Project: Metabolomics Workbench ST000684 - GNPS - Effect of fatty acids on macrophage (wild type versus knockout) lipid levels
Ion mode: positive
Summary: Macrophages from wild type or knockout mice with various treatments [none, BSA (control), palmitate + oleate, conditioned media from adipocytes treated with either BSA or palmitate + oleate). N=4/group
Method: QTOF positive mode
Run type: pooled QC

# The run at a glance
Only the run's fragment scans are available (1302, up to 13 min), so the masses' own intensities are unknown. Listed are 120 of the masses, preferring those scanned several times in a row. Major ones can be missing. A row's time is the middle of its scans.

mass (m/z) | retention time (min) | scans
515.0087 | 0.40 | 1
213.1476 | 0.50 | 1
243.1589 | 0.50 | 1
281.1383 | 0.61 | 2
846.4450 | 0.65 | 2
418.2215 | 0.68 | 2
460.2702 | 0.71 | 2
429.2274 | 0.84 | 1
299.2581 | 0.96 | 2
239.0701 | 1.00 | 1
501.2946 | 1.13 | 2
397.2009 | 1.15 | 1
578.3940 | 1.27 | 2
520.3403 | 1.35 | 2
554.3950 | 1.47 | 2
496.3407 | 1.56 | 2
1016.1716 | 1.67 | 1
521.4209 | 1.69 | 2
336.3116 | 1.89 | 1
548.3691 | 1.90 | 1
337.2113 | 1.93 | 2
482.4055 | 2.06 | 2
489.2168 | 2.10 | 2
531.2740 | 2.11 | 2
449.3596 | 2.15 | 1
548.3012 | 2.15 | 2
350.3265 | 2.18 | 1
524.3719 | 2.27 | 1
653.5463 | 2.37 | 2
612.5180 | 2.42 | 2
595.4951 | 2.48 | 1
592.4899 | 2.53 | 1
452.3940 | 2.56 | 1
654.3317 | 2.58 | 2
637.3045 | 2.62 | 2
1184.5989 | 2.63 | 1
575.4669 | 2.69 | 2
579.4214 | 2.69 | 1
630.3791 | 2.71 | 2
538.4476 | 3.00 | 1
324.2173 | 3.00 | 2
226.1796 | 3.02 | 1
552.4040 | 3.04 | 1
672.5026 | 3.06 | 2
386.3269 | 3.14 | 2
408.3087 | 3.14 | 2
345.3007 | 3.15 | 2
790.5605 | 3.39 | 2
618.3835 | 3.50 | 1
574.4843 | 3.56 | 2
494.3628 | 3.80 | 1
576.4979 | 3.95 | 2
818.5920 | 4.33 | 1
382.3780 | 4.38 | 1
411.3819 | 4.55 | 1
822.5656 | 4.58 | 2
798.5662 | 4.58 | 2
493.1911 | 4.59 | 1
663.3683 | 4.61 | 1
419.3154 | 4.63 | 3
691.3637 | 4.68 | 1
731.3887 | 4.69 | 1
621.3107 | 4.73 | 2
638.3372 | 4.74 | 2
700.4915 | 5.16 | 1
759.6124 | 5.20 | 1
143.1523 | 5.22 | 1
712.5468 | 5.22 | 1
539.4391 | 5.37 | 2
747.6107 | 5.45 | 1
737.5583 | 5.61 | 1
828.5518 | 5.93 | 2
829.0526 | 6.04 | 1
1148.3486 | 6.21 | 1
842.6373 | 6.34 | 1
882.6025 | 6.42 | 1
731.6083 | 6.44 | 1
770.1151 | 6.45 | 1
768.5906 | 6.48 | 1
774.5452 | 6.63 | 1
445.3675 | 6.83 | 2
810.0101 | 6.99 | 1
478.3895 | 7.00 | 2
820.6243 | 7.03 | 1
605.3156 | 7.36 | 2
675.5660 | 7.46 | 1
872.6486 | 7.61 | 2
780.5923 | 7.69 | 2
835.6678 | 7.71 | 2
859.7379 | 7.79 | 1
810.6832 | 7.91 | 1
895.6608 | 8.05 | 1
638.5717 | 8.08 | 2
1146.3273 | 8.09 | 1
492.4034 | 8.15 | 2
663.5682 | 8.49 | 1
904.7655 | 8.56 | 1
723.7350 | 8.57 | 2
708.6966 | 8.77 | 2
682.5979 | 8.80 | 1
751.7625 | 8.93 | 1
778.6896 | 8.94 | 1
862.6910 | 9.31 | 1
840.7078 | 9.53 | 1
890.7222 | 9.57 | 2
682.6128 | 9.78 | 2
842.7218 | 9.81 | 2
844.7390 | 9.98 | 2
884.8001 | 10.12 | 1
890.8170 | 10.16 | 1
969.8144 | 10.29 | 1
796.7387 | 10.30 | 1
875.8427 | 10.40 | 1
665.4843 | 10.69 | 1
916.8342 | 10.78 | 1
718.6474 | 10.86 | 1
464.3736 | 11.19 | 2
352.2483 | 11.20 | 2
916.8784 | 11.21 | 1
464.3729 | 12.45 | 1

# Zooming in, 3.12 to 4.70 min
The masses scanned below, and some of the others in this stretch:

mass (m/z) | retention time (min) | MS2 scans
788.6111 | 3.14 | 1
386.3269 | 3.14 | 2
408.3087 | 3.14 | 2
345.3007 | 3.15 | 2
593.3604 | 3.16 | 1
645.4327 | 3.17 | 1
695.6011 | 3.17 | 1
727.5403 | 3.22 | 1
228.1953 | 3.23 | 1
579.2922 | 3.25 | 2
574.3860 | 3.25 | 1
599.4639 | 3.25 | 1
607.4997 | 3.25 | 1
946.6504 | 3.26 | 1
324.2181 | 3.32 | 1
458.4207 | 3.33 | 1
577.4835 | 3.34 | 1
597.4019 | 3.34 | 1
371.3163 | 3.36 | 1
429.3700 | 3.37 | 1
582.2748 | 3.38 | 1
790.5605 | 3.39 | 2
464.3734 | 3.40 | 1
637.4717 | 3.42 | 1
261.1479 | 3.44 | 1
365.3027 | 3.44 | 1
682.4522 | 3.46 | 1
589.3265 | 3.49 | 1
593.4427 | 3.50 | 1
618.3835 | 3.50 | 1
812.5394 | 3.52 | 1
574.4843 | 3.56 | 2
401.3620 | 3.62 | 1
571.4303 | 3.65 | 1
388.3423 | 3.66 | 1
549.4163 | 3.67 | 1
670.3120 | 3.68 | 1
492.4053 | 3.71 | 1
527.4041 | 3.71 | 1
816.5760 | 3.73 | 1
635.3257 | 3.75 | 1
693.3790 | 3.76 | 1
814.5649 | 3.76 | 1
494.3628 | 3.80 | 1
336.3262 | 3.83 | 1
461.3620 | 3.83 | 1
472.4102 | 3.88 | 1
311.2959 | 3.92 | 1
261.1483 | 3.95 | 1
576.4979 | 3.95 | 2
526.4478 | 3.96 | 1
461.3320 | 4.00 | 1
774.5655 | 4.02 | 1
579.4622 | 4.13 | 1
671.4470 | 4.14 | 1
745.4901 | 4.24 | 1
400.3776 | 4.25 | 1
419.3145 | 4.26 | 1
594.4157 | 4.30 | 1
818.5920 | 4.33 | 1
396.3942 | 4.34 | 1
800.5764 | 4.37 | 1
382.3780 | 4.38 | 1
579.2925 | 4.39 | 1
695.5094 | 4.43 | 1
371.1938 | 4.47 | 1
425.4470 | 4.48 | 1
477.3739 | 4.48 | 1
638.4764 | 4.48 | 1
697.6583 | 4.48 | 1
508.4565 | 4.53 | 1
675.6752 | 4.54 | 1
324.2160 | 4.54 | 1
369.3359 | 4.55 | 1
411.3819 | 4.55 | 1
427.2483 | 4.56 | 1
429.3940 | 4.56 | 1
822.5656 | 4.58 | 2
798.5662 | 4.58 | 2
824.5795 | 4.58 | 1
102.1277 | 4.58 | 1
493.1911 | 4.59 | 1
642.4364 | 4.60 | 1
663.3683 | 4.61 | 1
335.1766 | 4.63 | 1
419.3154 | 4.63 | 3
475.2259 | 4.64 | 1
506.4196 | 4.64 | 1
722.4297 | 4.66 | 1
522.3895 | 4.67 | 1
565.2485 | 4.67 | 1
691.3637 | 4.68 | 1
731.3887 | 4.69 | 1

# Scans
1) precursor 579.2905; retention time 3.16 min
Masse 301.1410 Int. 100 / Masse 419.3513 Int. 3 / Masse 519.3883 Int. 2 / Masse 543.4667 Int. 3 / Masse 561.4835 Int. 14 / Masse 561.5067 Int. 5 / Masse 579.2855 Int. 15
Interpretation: Best ion formula, uncertain: C32H44NaO8+. A better scan would help confirm this. Confidence 0.90.
Assigned peaks:
301.1410 = C16H22NaO4+
579.2855 = C32H44NaO8+ precursor

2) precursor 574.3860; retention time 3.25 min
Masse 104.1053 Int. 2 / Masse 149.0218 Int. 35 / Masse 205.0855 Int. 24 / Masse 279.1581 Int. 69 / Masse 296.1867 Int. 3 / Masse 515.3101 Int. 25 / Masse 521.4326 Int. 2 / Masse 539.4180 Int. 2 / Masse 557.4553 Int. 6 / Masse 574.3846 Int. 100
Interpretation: C28H58NNaO7P+; most likely C28H58NO7P as [M+Na]+. No structure assigned. Confidence 0.76. Likely class: Glycerophospholipids.
Assigned peaks:
205.0855 = C12H13O3+
279.1581 = C16H23O4+
515.3101 = C25H49NaO7P+ (loss of C3H9N)
574.3846 = C28H58NNaO7P+ precursor

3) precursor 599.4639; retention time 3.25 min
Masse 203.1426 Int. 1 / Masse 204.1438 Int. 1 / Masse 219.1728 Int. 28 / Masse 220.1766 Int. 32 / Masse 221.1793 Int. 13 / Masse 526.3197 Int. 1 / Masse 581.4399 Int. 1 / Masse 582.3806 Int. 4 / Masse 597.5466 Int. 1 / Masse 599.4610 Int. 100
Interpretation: Best ion formula, uncertain: C36H64NaO5+. Another ion of the same compound would help confirm this.

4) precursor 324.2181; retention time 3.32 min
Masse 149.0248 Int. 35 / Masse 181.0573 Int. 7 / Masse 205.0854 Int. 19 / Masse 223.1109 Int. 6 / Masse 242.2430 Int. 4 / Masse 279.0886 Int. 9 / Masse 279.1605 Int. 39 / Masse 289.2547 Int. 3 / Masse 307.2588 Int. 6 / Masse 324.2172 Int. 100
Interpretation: Best ion formula, uncertain: C18H30NO4+. A better scan would help confirm this.

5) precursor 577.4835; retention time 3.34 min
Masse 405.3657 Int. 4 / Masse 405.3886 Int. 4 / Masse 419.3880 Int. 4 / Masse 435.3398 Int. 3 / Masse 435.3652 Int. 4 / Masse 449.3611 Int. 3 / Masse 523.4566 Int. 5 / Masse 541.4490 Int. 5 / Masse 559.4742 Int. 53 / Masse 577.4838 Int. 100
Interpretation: Best ion formula, uncertain: C36H65O5+. A better scan would help confirm this.

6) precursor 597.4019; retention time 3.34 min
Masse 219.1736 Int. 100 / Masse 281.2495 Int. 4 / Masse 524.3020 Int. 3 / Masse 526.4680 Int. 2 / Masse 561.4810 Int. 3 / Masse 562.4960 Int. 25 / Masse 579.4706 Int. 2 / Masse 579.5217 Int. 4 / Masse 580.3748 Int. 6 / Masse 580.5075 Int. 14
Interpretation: Ranked ion formulas (unconfirmed): C34H53N4O5+ 0.36. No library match.

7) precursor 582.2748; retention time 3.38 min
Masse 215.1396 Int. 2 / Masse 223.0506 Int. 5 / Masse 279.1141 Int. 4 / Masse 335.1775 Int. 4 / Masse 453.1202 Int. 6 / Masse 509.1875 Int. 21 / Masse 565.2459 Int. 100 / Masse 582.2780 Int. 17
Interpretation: Best ion formula, uncertain: C29H46NO7P2+. Confidence 0.59.
Assigned peaks:
223.0506 = C11H12O3P+
279.1141 = C15H20O3P+
453.1202 = C21H27O7P2+
565.2459 = C29H43O7P2+ (loss of NH3)
582.2780 = C29H46NO7P2+ precursor

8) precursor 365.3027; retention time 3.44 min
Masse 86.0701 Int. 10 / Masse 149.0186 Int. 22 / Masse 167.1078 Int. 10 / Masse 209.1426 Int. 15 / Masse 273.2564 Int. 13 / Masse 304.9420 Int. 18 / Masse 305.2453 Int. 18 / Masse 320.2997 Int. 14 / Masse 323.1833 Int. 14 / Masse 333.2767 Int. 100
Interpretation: Tentatively the lipid MG O-18:1 (C21H42O3, [M+Na]+). Another ion of the same compound would help confirm this. Confidence 0.60.
Assigned peaks:
273.2564 = C20H33+
305.2453 = C18H34NaO2+ (loss of C3H8O)
333.2767 = C20H38NaO2+ (loss of CH4O)

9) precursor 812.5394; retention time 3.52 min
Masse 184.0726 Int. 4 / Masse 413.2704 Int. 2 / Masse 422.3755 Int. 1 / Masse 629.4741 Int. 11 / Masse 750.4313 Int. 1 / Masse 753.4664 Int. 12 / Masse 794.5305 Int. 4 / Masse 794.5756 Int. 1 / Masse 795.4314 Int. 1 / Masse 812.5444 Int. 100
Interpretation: Best ion formula, uncertain: C42H80NNaO10P+. Another ion of the same compound would help confirm this. Confidence 0.83.
Assigned peaks:
753.4664 = C39H71NaO10P+ (loss of C3H9N)
794.5305 = C42H78NNaO9P+ (loss of H2O)
812.5444 = C42H80NNaO10P+ precursor

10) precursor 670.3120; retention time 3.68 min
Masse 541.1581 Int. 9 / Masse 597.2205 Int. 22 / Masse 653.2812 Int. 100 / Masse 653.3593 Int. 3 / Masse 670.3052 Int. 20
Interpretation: Precursor loses NH3 to 653.2812. Ranked ion formulas (unconfirmed): C25H52NO19+ 0.10. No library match.

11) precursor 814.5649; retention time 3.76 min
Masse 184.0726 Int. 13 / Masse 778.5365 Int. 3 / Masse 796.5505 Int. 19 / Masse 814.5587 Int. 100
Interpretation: Best ion formula, uncertain: C44H81NO10P+. Confidence 0.83.
Assigned peaks:
184.0726 = C5H15NO4P+
778.5365 = C44H77NO8P+ (loss of 2 H2O)
796.5505 = C44H79NO9P+ (loss of H2O)
814.5587 = C44H81NO10P+ precursor

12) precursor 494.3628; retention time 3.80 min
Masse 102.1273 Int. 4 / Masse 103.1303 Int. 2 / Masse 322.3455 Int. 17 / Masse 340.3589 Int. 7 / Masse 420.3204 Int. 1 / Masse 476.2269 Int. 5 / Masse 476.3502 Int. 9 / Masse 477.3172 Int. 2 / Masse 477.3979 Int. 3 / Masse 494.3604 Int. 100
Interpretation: Probably LPE O-20:1, C25H52NO6P, as [M+H]+. Confidence 0.87.
Assigned peaks:
102.1273 = C6H16N+
322.3455 = C22H44N+
476.3502 = C25H51NO5P+ (loss of H2O)
494.3604 = C25H53NO6P+ precursor

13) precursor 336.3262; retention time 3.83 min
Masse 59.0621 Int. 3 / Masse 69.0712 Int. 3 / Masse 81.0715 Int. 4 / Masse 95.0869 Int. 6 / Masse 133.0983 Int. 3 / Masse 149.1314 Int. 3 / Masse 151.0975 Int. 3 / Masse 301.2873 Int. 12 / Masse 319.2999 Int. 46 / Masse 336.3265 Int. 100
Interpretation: Composition C22H42NO+; not identified further. A better scan would help confirm this. Confidence 0.97.
Assigned peaks:
149.1314 = C11H17+
301.2873 = C22H37+ (loss of H2O + NH3)
319.2999 = C22H39O+ (loss of NH3)
336.3265 = C22H42NO+ precursor

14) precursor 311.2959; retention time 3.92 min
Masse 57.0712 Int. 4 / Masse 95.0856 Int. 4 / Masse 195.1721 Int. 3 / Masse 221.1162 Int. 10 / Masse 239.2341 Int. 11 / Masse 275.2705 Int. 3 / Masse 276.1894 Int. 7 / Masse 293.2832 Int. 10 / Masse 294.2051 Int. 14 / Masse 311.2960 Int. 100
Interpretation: Low-mass fragments fit 95.0856 C7H11+. No formula scored well. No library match.

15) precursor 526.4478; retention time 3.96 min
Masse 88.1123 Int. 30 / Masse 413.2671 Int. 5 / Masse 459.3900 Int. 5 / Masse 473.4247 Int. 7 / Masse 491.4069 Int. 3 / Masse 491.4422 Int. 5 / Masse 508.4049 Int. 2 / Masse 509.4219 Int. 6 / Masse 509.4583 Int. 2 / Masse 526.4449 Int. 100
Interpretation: Precursor loses NH3 to 509.4219. Ranked ion formulas (unconfirmed): C31H60NO5+ 0.67. Assuming C31H60NO5+: peaks explained: 509.4219 C31H57O5+, 491.4069 C31H55O4+. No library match.

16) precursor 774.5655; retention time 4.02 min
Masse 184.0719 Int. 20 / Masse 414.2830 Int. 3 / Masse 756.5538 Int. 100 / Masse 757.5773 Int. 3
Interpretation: Probably PC 34:2;O, C42H80NO9P, as [M+H]+. Confidence 0.75.
Assigned peaks:
184.0719 = C5H15NO4P+
756.5538 = C42H79NO8P+ (loss of H2O)

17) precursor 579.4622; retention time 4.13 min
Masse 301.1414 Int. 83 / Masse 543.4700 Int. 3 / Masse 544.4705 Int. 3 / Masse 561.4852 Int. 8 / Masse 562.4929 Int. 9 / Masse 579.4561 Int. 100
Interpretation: Ranked ion formulas (unconfirmed): C35H63O6+ 0.30. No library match.

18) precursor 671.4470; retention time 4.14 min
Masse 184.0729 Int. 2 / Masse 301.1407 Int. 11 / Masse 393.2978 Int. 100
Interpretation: Best ion formula, uncertain: C38H64NaO8+. Confidence 0.69.
Assigned peaks:
301.1407 = C16H22NaO4+

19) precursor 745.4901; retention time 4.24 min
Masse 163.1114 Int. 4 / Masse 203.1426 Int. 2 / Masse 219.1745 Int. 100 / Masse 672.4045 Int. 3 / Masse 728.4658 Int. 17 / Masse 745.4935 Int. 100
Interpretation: Ranked ion formulas (unconfirmed): C49H65N2O4+ 0.12. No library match.

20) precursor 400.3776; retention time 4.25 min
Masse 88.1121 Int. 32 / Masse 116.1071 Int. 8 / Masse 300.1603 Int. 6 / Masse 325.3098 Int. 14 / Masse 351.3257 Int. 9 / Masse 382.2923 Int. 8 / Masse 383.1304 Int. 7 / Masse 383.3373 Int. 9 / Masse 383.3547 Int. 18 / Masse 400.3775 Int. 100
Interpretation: Best ion formula, uncertain: C24H50NO3+. Confidence 0.84.
Assigned peaks:
88.1121 = C5H14N+
116.1071 = C6H14NO+
325.3098 = C21H41O2+ (loss of C3H9NO)
351.3257 = C23H43O2+
400.3775 = C24H50NO3+ precursor
Candidates for C24H46O3 [M+NH4]+, with the chance of each:
Lauric anhydride, CCCCCCCCCCCC(=O)OC(=O)CCCCCCCCCCC (0.07)
14-oxotetracosanoic acid, CCCCCCCCCCC(=O)CCCCCCCCCCCCC(=O)O (0.04)
18-oxotetracosanoic acid, CCCCCCC(=O)CCCCCCCCCCCCCCCCC(=O)O (0.04)
17-oxotetracosanoic acid, CCCCCCCC(=O)CCCCCCCCCCCCCCCC(=O)O (0.04)
something else (0.81)

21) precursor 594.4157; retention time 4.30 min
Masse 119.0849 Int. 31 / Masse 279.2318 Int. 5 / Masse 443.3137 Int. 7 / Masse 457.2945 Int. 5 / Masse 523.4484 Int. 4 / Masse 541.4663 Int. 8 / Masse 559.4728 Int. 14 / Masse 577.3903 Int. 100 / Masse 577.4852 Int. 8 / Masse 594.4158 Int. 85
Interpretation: Ranked ion formulas (unconfirmed): C37H56NO5+ 0.81. If right, neutral C37H52O5, [M+NH4]+. Assuming C37H56NO5+: peaks explained: 577.3903 C37H53O5+, 457.2945 C28H41O5+, 443.3137 C28H43O4+, 279.2318 C18H31O2+, 119.0849 C9H11+. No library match.

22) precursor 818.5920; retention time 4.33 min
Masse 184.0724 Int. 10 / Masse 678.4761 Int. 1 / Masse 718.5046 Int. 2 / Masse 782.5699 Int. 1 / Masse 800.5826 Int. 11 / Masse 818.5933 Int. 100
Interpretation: C44H85NO10P+; most likely C44H84NO10P as [M+H]+. No structure assigned. Confidence 0.80.
Assigned peaks:
184.0724 = C5H15NO4P+
782.5699 = C44H81NO8P+ (loss of 2 H2O)
800.5826 = C44H83NO9P+ (loss of H2O)
818.5933 = C44H85NO10P+ precursor

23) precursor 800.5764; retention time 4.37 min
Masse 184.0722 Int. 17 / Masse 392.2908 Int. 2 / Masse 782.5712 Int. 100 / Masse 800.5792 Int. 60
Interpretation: Tentatively the lipid PC 36:3;O (C44H82NO9P, [M+H]+). Confidence 0.58.
Assigned peaks:
184.0722 = C5H15NO4P+
782.5712 = C44H81NO8P+ (loss of H2O)
800.5792 = C44H83NO9P+ precursor

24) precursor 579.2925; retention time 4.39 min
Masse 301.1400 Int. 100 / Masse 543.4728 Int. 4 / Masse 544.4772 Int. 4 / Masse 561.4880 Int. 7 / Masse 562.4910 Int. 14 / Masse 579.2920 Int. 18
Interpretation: Composition C32H44NaO8+; not identified further. A better scan would help confirm this. Confidence 0.90.
Assigned peaks:
301.1400 = C16H22NaO4+
579.2920 = C32H44NaO8+ precursor

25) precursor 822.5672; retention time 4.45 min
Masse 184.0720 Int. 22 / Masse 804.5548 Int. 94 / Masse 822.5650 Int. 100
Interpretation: Probably PC 38:6;O, C46H80NO9P, as [M+H]+. Confidence 0.83.
Assigned peaks:
184.0720 = C5H15NO4P+
804.5548 = C46H79NO8P+ (loss of H2O)
822.5650 = C46H81NO9P+ precursor

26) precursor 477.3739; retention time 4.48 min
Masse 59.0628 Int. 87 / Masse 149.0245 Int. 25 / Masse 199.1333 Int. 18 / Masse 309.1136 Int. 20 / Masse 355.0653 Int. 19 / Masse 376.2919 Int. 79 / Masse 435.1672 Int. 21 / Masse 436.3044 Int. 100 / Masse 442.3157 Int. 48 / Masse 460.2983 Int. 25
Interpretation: No formula scored well. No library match.

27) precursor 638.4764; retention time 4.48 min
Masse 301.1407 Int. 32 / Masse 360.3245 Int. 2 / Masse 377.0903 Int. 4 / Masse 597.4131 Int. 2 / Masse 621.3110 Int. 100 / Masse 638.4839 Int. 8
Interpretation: Best ion formula, uncertain: C33H69NO8P+. A better scan would help confirm this. Some main peaks are unassigned, so the spectrum may be mixed.

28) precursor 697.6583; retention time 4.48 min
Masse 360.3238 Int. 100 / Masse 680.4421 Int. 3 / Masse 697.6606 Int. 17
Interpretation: Best ion formula, uncertain: C44H86N2NaO2+. Confidence 0.76.

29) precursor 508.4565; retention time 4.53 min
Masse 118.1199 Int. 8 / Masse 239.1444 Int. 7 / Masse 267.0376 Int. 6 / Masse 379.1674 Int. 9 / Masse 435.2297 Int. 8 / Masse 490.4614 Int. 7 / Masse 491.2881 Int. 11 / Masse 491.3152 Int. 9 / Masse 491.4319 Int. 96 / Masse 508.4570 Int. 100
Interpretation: C28H62NO6+; most likely C28H58O6 as [M+NH4]+. No structure assigned. A better scan would help confirm this. Confidence 0.83.
Assigned peaks:
491.4319 = C28H59O6+ (loss of NH3)
508.4570 = C28H62NO6+ precursor
Candidates for C28H58O6 [M+NH4]+, with the chance of each:
2-[2-[2-[2-(2-octadecoxyethoxy)ethoxy]ethoxy]ethoxy]ethanol, CCCCCCCCCCCCCCCCCCOCCOCCOCCOCCOCCO (0.44)
something else (0.56)

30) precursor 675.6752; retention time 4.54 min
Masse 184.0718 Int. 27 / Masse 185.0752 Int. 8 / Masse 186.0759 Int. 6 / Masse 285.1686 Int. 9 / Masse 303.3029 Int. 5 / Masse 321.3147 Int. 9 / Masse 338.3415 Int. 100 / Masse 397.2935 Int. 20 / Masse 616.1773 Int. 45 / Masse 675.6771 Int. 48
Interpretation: Tentatively the lipid FA 22:1 amide (C22H43NO, [2M+H]+). Another ion of the same compound would help confirm this. Confidence 0.61.
Assigned peaks:
303.3029 = C22H39+
321.3147 = C22H41O+
338.3415 = C22H44NO+
675.6771 = C44H87N2O2+ precursor

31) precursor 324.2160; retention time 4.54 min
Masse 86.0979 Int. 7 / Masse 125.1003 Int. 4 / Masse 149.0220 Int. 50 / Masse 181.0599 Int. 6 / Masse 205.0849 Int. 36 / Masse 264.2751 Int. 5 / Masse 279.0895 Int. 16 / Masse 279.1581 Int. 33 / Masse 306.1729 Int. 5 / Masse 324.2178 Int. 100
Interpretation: Best ion formula, uncertain: C18H30NO4+. A better scan would help confirm this.

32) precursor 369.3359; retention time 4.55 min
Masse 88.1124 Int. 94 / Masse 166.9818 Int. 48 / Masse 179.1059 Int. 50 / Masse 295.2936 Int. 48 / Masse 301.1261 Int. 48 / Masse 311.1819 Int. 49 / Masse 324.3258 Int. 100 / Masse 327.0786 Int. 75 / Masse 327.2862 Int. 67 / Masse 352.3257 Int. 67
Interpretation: Low-mass fragments fit 88.1124 C5H14N+. No formula scored well. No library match.

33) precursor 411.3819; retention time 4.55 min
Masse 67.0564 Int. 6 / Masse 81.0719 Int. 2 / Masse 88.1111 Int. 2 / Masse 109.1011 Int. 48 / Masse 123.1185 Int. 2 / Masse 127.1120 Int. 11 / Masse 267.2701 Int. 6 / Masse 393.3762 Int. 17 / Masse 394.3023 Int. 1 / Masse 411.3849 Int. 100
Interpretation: Best ion formula, uncertain: C26H51O3+. A better scan would help confirm this. Confidence 0.69.
Assigned peaks:
109.1011 = C8H13+
127.1120 = C8H15O+
411.3849 = C26H51O3+ precursor
Candidates for C26H50O3 [M+H]+, with the chance of each:
4-(oxolan-2-yl)butan-2-yl octadecanoate, CCCCCCCCCCCCCCCCCC(=O)OC(C)CCC1CCCO1 (0.10)
octyl (Z,12R)-12-hydroxyoctadec-9-enoate, CCCCCCCCOC(=O)CCCCCCCC=CCC(O)CCCCCC (0.03)
something else (0.87)

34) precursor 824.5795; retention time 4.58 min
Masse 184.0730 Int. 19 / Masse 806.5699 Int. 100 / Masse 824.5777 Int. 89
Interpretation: Tentatively the lipid PC 38:5;O (C46H82NO9P, [M+H]+). A better scan would help confirm this. Confidence 0.68.
Assigned peaks:
184.0730 = C5H15NO4P+
806.5699 = C46H81NO8P+ (loss of H2O)
824.5777 = C46H83NO9P+ precursor

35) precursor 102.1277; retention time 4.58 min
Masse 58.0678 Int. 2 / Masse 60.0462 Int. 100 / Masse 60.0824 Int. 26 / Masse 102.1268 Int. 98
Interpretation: Best ion formula, uncertain: C6H16N+.

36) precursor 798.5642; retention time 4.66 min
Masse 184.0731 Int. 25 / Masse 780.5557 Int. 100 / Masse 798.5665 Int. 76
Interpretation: C44H81NO9P+; most likely C44H80NO9P as [M+H]+. No structure assigned. Confidence 0.89. Likely class: Glycerophospholipids.
Assigned peaks:
184.0731 = C5H15NO4P+
780.5557 = C44H79NO8P+ (loss of H2O)
798.5665 = C44H81NO9P+ precursor

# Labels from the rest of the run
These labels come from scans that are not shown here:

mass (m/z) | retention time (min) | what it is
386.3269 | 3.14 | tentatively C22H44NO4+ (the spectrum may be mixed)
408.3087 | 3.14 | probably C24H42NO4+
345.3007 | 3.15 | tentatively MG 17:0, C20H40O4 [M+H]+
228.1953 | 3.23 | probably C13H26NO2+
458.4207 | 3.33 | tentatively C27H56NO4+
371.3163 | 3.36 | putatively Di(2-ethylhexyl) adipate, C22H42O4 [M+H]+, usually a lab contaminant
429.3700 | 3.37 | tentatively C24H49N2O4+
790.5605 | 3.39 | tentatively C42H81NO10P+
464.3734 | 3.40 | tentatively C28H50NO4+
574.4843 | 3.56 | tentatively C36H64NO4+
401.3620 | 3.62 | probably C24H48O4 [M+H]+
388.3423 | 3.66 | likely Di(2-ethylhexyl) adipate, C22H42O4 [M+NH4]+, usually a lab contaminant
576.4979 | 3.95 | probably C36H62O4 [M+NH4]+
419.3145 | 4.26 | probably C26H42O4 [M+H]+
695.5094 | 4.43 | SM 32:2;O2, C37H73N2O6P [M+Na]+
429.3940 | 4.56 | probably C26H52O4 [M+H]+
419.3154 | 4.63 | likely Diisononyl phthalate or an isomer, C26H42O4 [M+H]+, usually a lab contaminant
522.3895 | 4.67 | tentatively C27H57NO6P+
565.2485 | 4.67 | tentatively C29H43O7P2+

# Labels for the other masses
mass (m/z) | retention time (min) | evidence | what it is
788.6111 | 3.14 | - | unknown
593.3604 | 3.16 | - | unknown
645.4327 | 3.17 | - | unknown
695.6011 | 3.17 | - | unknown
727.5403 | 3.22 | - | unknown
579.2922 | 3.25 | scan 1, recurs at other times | tentatively C32H44NaO8+ (perhaps background, or a peak's tail)
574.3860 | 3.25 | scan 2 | probably C28H58NO7P [M+Na]+
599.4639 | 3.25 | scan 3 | tentatively C36H64NaO5+
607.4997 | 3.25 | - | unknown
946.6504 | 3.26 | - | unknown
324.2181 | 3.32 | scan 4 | tentatively C18H30NO4+
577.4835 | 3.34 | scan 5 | tentatively C36H65O5+
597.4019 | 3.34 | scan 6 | unknown
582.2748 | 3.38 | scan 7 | tentatively C29H46NO7P2+
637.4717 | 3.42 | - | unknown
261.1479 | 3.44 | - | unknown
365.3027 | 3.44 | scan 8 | tentatively MG O-18:1, C21H42O3 [M+Na]+
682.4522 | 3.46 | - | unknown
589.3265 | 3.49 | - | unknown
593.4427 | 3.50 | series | likely an ethoxylated polymer, in a series with steps of C2H4O
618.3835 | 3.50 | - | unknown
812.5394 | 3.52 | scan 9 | tentatively C42H80NNaO10P+
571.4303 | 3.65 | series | likely an ethoxylated polymer, in a series with steps of C2H4O
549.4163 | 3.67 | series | likely an ethoxylated polymer, in a series with steps of C2H4O
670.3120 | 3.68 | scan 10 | unknown
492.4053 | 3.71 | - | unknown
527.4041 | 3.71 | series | likely an ethoxylated polymer, in a series with steps of C2H4O
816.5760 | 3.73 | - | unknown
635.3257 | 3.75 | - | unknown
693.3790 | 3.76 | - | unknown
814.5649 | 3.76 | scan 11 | tentatively C44H81NO10P+
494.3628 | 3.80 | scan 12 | likely LPE O-20:1, C25H52NO6P [M+H]+
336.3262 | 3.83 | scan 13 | probably C22H42NO+
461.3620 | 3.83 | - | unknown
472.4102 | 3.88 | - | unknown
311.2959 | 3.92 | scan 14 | unknown
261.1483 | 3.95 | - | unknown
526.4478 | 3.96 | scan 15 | unknown
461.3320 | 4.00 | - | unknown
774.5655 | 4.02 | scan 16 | likely PC 34:2;O, C42H80NO9P [M+H]+
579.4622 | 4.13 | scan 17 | unknown
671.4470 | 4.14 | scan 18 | tentatively C38H64NaO8+
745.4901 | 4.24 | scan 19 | unknown
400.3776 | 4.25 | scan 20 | tentatively C24H50NO3+
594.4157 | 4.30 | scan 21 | unknown
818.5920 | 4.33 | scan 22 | probably C44H84NO10P [M+H]+
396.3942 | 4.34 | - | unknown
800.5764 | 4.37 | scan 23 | tentatively PC 36:3;O, C44H82NO9P [M+H]+
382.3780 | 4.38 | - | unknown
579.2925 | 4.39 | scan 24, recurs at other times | probably C32H44NaO8+ (perhaps background, or a peak's tail)
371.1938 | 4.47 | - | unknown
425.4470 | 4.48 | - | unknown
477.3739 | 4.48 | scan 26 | unknown
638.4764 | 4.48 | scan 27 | tentatively C33H69NO8P+ (the spectrum may be mixed)
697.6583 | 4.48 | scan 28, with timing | probably [2M+Na]+ of the molecule that gives 675.6752 (tentatively FA 22:1 amide), usually a lab contaminant
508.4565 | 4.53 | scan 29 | probably C28H58O6 [M+NH4]+
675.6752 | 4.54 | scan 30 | tentatively FA 22:1 amide, C22H43NO [2M+H]+, usually a lab contaminant
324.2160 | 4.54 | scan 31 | tentatively C18H30NO4+
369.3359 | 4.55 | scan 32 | unknown
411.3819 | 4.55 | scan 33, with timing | probably [M+H-H2O]+ of the molecule that gives 429.3940 (C26H52O4)
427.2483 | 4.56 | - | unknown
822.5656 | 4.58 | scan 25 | likely PC 38:6;O, C46H80NO9P [M+H]+
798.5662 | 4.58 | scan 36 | probably C44H80NO9P [M+H]+
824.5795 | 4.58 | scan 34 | tentatively PC 38:5;O, C46H82NO9P [M+H]+
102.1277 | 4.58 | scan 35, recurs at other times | tentatively C6H16N+ (perhaps background, or a peak's tail)
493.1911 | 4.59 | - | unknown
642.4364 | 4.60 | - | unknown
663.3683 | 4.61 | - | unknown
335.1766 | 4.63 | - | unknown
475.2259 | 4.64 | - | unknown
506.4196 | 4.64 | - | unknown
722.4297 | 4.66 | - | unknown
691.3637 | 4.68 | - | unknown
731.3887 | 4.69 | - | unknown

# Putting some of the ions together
- At 4.54 min, 2 masses probably come from one molecule, tentatively FA 22:1 amide (C22H43NO), usually a lab contaminant: 675.6752 [2M+H]+ and 697.6583 [2M+Na]+.
- At 4.56 min, 2 masses probably come from one molecule, C26H52O4: 429.3940 [M+H]+ and 411.3819 [M+H-H2O]+.